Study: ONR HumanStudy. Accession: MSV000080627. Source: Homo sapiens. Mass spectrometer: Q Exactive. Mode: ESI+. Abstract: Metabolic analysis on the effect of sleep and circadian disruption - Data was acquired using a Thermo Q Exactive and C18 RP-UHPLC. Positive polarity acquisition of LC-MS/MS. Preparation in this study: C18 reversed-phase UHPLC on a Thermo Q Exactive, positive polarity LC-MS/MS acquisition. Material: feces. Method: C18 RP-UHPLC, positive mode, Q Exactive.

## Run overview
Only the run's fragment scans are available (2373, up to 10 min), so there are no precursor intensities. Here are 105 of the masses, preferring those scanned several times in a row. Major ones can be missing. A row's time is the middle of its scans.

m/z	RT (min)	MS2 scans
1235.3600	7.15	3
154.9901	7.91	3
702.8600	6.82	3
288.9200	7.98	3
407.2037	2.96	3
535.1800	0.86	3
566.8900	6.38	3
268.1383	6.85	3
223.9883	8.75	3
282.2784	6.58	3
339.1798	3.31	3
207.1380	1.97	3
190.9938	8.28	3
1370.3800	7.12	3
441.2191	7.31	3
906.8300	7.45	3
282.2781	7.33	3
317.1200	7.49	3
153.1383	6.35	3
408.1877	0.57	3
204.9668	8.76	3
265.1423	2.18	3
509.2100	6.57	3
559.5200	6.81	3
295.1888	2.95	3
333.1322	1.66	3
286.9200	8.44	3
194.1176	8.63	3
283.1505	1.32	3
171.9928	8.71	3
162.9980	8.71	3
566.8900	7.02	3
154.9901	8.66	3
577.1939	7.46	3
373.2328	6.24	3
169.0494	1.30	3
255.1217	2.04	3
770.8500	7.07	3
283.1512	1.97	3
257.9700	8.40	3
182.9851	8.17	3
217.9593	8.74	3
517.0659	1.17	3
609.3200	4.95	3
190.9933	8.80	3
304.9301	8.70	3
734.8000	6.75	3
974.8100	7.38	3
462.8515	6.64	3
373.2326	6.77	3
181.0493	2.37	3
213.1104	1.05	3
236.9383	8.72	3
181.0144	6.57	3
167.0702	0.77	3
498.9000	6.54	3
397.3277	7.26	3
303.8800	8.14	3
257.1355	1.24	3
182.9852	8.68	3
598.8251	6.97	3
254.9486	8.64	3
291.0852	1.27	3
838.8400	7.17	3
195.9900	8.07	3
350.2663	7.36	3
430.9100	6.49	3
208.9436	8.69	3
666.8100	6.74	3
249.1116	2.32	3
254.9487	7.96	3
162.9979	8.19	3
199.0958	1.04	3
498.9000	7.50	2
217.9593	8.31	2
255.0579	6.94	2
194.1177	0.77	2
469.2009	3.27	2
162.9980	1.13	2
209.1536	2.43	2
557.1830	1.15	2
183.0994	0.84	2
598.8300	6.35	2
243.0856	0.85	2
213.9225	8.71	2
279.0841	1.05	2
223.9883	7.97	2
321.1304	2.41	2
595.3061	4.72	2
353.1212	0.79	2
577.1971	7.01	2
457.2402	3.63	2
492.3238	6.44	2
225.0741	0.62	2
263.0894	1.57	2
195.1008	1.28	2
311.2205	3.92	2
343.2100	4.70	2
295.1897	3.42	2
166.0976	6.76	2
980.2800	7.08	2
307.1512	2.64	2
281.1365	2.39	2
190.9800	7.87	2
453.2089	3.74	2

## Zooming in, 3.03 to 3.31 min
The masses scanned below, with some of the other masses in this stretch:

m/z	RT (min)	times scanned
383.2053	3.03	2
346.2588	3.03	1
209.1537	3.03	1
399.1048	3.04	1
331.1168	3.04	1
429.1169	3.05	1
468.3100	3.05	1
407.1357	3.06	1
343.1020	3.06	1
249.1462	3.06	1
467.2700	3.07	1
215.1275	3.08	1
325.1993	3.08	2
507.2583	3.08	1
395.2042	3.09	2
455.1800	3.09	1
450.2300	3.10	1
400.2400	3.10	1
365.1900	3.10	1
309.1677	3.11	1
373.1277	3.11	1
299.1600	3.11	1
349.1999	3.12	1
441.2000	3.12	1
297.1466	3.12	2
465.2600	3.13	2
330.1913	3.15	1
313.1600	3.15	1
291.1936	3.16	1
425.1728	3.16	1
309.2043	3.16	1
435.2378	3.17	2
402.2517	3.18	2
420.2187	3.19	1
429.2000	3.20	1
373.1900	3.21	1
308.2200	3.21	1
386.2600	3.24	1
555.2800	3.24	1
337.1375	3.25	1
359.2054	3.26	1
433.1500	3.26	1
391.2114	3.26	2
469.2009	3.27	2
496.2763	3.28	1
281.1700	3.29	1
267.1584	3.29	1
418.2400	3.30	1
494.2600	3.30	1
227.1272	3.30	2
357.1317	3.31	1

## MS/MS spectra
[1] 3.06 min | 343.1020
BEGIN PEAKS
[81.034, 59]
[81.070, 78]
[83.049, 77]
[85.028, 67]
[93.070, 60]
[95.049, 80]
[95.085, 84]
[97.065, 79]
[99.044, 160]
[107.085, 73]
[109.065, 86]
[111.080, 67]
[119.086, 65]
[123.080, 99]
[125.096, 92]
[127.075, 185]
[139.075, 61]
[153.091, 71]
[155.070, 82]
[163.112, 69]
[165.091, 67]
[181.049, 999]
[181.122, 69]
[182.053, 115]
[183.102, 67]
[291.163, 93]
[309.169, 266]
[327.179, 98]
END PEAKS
Best ion formula, uncertain: C15H19O9+. A better scan would help confirm this.
Peak assignments: 81.034 = C5H5O+ | 81.070 = C6H9+ | 83.049 = C5H7O+ | 85.028 = C4H5O2+ | 93.070 = C7H9+ | 95.049 = C6H7O+ | 95.085 = C7H11+ | 97.065 = C6H9O+ | 99.044 = C5H7O2+ | 107.085 = C8H11+ | 109.065 = C7H9O+ | 111.080 = C7H11O+ | 119.086 = C9H11+ | 127.075 = C7H11O2+ | 139.075 = C8H11O2+ | 155.070 = C8H11O3+ | 163.112 = C11H15O+ | 165.091 = C10H13O2+ | 181.049 = C9H9O4+ | 181.122 = C11H17O2+ | 183.102 = C10H15O3+

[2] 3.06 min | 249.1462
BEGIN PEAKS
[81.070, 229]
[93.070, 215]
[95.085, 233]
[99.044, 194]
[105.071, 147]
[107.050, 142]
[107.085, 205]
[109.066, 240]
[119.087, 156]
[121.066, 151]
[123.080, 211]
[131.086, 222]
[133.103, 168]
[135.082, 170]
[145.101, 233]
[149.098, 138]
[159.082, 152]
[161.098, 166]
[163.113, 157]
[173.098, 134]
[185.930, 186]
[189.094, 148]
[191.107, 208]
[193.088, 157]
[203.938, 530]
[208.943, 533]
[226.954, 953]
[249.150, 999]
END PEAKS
Ion formula C15H21O3+; adduct and structure open.

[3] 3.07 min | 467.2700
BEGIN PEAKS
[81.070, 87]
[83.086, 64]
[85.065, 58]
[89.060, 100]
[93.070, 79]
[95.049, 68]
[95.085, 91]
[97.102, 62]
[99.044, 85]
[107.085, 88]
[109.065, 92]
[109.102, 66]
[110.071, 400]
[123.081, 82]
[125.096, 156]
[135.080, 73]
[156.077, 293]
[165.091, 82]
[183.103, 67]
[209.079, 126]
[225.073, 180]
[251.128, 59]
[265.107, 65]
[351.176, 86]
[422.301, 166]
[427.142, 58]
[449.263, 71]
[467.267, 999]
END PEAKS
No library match. Formula: undetermined. Losses from the precursor: H2O to 449.263. By mass alone: 109.102 C8H13+, 97.102 C7H13+, 93.070 C7H9+, 89.060 C4H9O2+, 83.086 C6H11+, 81.070 C6H9+. Commonly read as 89.060 (polyethylene glycol unit), though other structures fit.

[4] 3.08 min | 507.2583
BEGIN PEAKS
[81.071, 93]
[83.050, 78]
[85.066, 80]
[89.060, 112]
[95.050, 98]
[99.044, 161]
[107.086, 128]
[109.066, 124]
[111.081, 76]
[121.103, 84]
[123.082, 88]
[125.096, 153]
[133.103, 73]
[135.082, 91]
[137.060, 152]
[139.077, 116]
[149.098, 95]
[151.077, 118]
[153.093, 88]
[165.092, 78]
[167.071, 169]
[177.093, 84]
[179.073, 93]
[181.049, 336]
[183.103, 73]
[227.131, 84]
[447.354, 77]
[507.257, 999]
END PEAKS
Best ion formula, uncertain: C27H39O9+.
Peak assignments: 81.071 = C6H9+ | 83.050 = C5H7O+ | 85.066 = C5H9O+ | 89.060 = C4H9O2+ | 95.050 = C6H7O+ | 99.044 = C5H7O2+ | 107.086 = C8H11+ | 109.066 = C7H9O+ | 111.081 = C7H11O+ | 133.103 = C10H13+ | 137.060 = C8H9O2+ | 165.092 = C10H13O2+ | 167.071 = C9H11O3+ | 181.049 = C9H9O4+ | 507.257 = precursor

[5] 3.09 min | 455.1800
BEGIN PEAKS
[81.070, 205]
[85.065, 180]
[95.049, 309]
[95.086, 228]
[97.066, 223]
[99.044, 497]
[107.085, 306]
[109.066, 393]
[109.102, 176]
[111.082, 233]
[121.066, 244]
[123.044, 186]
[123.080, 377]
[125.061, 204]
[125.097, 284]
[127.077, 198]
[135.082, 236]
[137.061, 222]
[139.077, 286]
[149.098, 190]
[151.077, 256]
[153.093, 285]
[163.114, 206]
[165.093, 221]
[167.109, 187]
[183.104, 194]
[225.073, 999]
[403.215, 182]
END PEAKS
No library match. Formula: undetermined. By mass alone: 127.077 C7H11O2+, 111.082 C7H11O+, 109.102 C8H13+, 109.066 C7H9O+, 107.085 C8H11+, 97.066 C6H9O+, 95.086 C7H11+, 81.070 C6H9+.

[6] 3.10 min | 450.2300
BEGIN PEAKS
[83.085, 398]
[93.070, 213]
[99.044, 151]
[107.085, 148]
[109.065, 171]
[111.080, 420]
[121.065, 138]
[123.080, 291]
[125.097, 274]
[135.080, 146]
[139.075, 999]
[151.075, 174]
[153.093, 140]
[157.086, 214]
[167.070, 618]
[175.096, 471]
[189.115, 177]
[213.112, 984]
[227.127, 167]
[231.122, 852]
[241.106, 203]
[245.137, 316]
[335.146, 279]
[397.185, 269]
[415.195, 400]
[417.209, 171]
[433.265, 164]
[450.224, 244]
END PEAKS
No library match. Formula candidates: C24H36NO5S+, score 0.29. Losses from the precursor: H2O + NH3 to 415.195. By mass alone: 107.085 C8H11+, 93.070 C7H9+, 83.085 C6H11+.

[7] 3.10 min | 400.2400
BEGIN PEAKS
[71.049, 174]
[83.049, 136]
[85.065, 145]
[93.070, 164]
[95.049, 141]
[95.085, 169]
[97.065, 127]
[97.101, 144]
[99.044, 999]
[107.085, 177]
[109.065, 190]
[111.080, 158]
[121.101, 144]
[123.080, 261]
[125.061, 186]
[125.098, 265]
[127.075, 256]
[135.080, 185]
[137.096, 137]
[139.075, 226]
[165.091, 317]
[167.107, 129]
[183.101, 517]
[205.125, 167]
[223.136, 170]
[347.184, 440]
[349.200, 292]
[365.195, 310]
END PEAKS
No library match. Formula: undetermined. By mass alone: 107.085 C8H11+, 97.101 C7H13+, 95.085 C7H11+, 93.070 C7H9+.

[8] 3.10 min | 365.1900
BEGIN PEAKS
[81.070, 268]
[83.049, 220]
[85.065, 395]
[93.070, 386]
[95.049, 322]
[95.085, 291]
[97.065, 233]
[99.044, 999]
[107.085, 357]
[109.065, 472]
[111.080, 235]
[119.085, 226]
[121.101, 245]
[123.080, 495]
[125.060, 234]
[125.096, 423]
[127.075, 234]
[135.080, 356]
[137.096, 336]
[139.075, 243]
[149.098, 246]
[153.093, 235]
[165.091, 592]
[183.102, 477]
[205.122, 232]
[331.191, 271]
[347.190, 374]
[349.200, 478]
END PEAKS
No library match. Formula: undetermined. By mass alone: 119.085 C9H11+, 107.085 C8H11+, 95.085 C7H11+, 93.070 C7H9+, 81.070 C6H9+.

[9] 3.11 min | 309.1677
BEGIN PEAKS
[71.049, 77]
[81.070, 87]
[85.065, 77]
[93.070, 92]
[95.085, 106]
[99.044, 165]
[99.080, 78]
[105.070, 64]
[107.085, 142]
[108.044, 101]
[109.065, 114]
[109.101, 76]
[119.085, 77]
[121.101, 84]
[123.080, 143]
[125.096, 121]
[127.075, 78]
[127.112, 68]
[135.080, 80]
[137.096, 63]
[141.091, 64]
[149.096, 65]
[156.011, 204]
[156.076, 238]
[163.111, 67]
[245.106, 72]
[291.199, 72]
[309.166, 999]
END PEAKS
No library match. Formula: undetermined. Losses from the precursor: C6H10O4 to 163.111. By mass alone: 119.085 C9H11+, 109.101 C8H13+, 107.085 C8H11+, 105.070 C8H9+, 95.085 C7H11+, 93.070 C7H9+, 81.070 C6H9+.

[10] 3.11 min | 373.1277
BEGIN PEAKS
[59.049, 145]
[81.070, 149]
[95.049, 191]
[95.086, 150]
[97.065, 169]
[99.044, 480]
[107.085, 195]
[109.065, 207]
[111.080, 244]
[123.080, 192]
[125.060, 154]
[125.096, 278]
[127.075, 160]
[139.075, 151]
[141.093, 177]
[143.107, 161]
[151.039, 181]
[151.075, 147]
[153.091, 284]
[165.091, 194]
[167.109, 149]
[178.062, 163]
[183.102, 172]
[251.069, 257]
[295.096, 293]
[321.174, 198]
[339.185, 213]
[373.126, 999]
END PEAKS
C20H21O7+; most likely C20H20O7 as [M+H]+. No structure assigned. A better scan would help confirm this.
Peak assignments: 59.049 = C3H7O+ | 81.070 = C6H9+ | 95.049 = C6H7O+ | 95.086 = C7H11+ | 97.065 = C6H9O+ | 99.044 = C5H7O2+ | 107.085 = C8H11+ | 109.065 = C7H9O+ | 111.080 = C7H11O+ | 125.060 = C7H9O2+ | 127.075 = C7H11O2+ | 139.075 = C8H11O2+ | 143.107 = C8H15O2+ | 151.039 = C8H7O3+ | 151.075 = C9H11O2+ | 165.091 = C10H13O2+ | 183.102 = C10H15O3+ | 251.069 = C16H11O3+ | 295.096 = C18H15O4+ | 373.126 = precursor

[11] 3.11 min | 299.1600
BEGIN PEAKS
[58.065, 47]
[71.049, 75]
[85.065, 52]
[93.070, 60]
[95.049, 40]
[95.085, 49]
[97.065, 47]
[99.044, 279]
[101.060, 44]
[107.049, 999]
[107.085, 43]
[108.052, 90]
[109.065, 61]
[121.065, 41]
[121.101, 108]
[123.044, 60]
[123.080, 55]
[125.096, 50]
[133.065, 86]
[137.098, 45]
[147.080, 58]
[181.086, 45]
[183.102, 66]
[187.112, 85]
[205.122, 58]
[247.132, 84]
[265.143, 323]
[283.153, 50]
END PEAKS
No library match. Formula: undetermined. By mass alone: 93.070 C7H9+.

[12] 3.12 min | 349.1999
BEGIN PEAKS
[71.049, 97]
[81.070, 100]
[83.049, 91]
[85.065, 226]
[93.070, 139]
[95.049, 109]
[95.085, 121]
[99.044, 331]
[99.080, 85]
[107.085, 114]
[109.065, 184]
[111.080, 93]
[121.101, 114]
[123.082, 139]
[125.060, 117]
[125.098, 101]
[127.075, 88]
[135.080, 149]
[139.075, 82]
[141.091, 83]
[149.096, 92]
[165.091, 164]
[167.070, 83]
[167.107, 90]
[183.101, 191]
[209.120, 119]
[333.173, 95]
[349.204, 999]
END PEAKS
Ion formula C20H29O5+; adduct and structure open.
Peak assignments: 71.049 = C4H7O+ | 81.070 = C6H9+ | 83.049 = C5H7O+ | 85.065 = C5H9O+ | 93.070 = C7H9+ | 95.049 = C6H7O+ | 95.085 = C7H11+ | 99.044 = C5H7O2+ | 99.080 = C6H11O+ | 107.085 = C8H11+ | 109.065 = C7H9O+ | 111.080 = C7H11O+ | 125.060 = C7H9O2+ | 127.075 = C7H11O2+ | 139.075 = C8H11O2+ | 141.091 = C8H13O2+ | 149.096 = C10H13O+ | 165.091 = C10H13O2+ | 167.070 = C9H11O3+ | 167.107 = C10H15O2+ | 183.101 = C10H15O3+ | 349.204 = precursor

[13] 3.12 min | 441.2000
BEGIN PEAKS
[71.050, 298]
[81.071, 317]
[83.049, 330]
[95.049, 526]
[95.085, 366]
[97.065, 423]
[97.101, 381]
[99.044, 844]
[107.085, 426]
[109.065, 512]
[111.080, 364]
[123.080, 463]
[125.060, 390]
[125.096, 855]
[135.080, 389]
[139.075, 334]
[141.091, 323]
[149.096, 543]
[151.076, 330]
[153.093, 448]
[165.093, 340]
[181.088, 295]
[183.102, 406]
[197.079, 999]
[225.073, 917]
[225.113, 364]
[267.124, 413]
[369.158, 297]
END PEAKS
Best ion formula, uncertain: C24H29N2O6+. A better scan would help confirm this.
Peak assignments: 71.050 = C4H7O+ | 81.071 = C6H9+ | 83.049 = C5H7O+ | 95.049 = C6H7O+ | 95.085 = C7H11+ | 97.065 = C6H9O+ | 97.101 = C7H13+ | 99.044 = C5H7O2+ | 107.085 = C8H11+ | 109.065 = C7H9O+ | 111.080 = C7H11O+ | 125.060 = C7H9O2+ | 139.075 = C8H11O2+ | 141.091 = C8H13O2+ | 149.096 = C10H13O+ | 151.076 = C9H11O2+ | 183.102 = C10H15O3+ | 225.113 = C12H17O4+ | 267.124 = C14H19O5+ | 369.158 = C24H21N2O2+

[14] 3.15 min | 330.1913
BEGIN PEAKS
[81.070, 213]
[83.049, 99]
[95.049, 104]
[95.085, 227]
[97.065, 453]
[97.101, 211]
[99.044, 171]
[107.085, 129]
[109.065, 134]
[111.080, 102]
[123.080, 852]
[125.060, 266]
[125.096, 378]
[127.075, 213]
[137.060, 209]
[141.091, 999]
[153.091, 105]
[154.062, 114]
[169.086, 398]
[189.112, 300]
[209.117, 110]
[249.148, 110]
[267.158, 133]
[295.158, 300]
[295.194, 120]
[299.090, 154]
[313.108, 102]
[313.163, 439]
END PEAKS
C16H28NO6+; most likely C16H24O6 as [M+NH4]+. No structure assigned.
Peak assignments: 81.070 = C6H9+ | 83.049 = C5H7O+ | 95.049 = C6H7O+ | 95.085 = C7H11+ | 97.065 = C6H9O+ | 97.101 = C7H13+ | 99.044 = C5H7O2+ | 107.085 = C8H11+ | 109.065 = C7H9O+ | 111.080 = C7H11O+ | 125.060 = C7H9O2+ | 127.075 = C7H11O2+ | 137.060 = C8H9O2+ | 141.091 = C8H13O2+ | 169.086 = C9H13O3+ | 189.112 = C9H17O4+ | 209.117 = C12H17O3+ | 249.148 = C15H21O3+ | 267.158 = C15H23O4+ | 313.163 = C16H25O6+

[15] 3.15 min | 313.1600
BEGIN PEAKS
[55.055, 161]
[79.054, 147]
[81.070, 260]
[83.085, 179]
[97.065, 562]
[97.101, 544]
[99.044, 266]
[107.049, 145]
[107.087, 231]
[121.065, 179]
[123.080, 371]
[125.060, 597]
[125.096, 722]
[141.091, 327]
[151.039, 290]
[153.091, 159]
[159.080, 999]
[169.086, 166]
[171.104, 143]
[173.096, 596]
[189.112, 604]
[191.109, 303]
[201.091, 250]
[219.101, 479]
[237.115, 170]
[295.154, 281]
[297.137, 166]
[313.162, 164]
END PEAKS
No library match. Formula: undetermined. By mass alone: 107.087 C8H11+, 97.101 C7H13+, 83.085 C6H11+, 81.070 C6H9+, 79.054 C6H7+, 55.055 C4H7+.

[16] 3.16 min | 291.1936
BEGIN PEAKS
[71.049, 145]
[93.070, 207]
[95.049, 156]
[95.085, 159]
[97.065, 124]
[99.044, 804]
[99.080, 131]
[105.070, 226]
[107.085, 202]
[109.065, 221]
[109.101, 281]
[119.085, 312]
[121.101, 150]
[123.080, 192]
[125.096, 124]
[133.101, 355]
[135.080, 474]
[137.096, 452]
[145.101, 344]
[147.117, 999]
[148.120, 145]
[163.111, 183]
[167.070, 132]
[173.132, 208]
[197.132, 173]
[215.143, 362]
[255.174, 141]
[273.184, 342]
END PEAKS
C18H27O3+; most likely C18H26O3 as [M+H]+. No structure assigned.
Peak assignments: 71.049 = C4H7O+ | 93.070 = C7H9+ | 95.049 = C6H7O+ | 95.085 = C7H11+ | 97.065 = C6H9O+ | 99.044 = C5H7O2+ | 99.080 = C6H11O+ | 105.070 = C8H9+ | 107.085 = C8H11+ | 109.065 = C7H9O+ | 109.101 = C8H13+ | 119.085 = C9H11+ | 133.101 = C10H13+ | 137.096 = C9H13O+ | 145.101 = C11H13+ | 147.117 = C11H15+ | 163.111 = C11H15O+ | 167.070 = C9H11O3+ | 173.132 = C13H17+ | 197.132 = C15H17+ | 215.143 = C15H19O+ | 255.174 = C18H23O+ | 273.184 = C18H25O2+

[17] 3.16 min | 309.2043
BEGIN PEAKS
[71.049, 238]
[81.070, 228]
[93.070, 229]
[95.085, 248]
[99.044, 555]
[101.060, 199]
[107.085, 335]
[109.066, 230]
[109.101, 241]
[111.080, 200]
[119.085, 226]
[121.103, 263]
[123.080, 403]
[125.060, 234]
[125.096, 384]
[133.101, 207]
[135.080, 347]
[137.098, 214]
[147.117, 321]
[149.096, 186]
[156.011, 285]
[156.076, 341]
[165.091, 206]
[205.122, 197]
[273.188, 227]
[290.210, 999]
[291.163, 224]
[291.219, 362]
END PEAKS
Best ion formula, uncertain: C18H29O4+. A better scan would help confirm this.
Peak assignments: 71.049 = C4H7O+ | 81.070 = C6H9+ | 93.070 = C7H9+ | 95.085 = C7H11+ | 99.044 = C5H7O2+ | 101.060 = C5H9O2+ | 107.085 = C8H11+ | 109.066 = C7H9O+ | 109.101 = C8H13+ | 111.080 = C7H11O+ | 119.085 = C9H11+ | 125.060 = C7H9O2+ | 133.101 = C10H13+ | 147.117 = C11H15+ | 149.096 = C10H13O+ | 165.091 = C10H13O2+ | 205.122 = C13H17O2+

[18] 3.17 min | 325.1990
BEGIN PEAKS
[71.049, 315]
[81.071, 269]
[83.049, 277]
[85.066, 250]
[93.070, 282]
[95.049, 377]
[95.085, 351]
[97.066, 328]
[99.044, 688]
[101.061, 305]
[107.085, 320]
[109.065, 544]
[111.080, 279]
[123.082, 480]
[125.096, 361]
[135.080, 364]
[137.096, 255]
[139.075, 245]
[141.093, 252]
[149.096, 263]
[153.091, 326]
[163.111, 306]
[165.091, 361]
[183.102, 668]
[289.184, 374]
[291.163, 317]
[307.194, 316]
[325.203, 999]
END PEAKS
C18H29O5+; most likely C18H28O5 as [M+H]+. No structure assigned.
Peak assignments: 71.049 = C4H7O+ | 81.071 = C6H9+ | 83.049 = C5H7O+ | 85.066 = C5H9O+ | 93.070 = C7H9+ | 95.049 = C6H7O+ | 95.085 = C7H11+ | 97.066 = C6H9O+ | 99.044 = C5H7O2+ | 101.061 = C5H9O2+ | 107.085 = C8H11+ | 109.065 = C7H9O+ | 111.080 = C7H11O+ | 137.096 = C9H13O+ | 139.075 = C8H11O2+ | 149.096 = C10H13O+ | 163.111 = C11H15O+ | 165.091 = C10H13O2+ | 183.102 = C10H15O3+ | 325.203 = precursor

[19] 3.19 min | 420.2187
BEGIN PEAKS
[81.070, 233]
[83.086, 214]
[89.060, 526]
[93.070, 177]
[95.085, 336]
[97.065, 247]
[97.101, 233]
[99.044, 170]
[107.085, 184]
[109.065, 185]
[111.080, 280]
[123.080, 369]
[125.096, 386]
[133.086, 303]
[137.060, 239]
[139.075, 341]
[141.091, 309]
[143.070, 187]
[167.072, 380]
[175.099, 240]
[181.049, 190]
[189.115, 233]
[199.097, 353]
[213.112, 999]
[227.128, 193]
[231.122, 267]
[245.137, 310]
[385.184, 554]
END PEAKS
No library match. Formula: undetermined. Losses from the precursor: H2O + NH3 to 385.184. By mass alone: 107.085 C8H11+, 97.101 C7H13+, 95.085 C7H11+, 93.070 C7H9+, 89.060 C4H9O2+, 83.086 C6H11+, 81.070 C6H9+. Commonly read as 89.060 (polyethylene glycol unit), though other structures fit.

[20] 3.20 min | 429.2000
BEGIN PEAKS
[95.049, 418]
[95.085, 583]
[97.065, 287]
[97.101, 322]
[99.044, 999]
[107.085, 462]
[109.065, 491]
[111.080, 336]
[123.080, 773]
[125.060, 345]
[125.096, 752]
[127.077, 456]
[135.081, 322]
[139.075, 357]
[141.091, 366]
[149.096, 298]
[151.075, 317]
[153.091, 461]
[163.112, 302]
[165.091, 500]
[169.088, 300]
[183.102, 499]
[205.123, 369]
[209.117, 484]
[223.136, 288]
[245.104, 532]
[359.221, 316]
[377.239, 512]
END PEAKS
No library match. Formula: undetermined. By mass alone: 107.085 C8H11+, 97.101 C7H13+, 95.085 C7H11+.

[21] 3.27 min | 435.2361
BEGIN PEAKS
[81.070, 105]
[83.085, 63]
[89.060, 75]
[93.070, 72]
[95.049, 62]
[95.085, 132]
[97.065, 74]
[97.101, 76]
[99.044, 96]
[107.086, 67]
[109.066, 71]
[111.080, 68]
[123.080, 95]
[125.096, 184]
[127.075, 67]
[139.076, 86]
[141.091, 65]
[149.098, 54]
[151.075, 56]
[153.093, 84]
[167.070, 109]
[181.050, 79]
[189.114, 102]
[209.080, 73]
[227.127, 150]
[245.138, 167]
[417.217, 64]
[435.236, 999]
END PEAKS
Best ion formula, uncertain: C22H36NaO7+. This ion alone may not settle the call.
Peak assignments: 81.070 = C6H9+ | 83.085 = C6H11+ | 89.060 = C4H9O2+ | 93.070 = C7H9+ | 95.049 = C6H7O+ | 95.085 = C7H11+ | 97.065 = C6H9O+ | 97.101 = C7H13+ | 99.044 = C5H7O2+ | 107.086 = C8H11+ | 109.066 = C7H9O+ | 111.080 = C7H11O+ | 127.075 = C7H11O2+ | 139.076 = C8H11O2+ | 141.091 = C8H13O2+ | 151.075 = C9H11O2+ | 167.070 = C9H11O3+ | 181.050 = C9H9O4+ | 435.236 = precursor

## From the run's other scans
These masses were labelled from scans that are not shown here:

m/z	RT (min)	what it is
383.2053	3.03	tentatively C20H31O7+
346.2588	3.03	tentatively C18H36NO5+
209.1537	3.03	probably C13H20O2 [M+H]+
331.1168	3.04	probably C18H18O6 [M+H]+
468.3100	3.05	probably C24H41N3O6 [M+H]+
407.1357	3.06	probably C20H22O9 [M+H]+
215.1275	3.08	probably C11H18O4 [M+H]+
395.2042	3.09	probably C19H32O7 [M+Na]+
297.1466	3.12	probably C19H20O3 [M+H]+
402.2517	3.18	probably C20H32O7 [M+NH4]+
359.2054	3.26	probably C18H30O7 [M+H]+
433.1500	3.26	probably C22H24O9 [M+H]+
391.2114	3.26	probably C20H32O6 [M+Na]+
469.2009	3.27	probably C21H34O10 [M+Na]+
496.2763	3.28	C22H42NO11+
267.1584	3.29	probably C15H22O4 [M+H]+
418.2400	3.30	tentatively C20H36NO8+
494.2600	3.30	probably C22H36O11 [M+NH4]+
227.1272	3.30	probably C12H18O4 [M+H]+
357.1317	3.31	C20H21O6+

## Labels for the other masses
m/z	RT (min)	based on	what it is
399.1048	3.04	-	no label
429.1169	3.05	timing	probably [M+Na]+ of the molecule that gives 407.1357 (C20H22O9)
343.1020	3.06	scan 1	tentatively C15H19O9+
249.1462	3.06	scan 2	probably C15H21O3+
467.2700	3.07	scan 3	no label
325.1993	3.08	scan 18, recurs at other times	probably C18H28O5 [M+H]+ (perhaps background, or a peak's tail)
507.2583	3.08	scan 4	tentatively C27H39O9+
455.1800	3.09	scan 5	no label
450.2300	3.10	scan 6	no label
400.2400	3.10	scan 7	no label
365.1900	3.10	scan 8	no label
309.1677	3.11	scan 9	no label
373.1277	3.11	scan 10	probably C20H20O7 [M+H]+
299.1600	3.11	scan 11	no label
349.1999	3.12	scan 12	C20H29O5+
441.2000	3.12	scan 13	tentatively C24H29N2O6+
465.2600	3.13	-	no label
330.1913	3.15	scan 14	probably C16H24O6 [M+NH4]+
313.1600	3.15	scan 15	no label
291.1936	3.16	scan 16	probably C18H26O3 [M+H]+
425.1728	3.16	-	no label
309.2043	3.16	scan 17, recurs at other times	tentatively C18H29O4+ (perhaps background, or a peak's tail)
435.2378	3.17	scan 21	tentatively C22H36NaO7+
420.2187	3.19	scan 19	no label
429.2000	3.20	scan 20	no label
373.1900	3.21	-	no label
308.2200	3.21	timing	probably [M+NH4]+ of the molecule that gives 291.1936 (C18H26O3)
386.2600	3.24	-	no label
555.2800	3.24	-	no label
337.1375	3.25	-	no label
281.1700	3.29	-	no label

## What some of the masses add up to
- At 3.06 min, 2 masses probably come from one molecule, C20H22O9: 407.1357 [M+H]+ and 429.1169 [M+Na]+.
- At 3.16 min, 2 masses probably come from one molecule, C18H26O3: 291.1936 [M+H]+ and 308.2200 [M+NH4]+.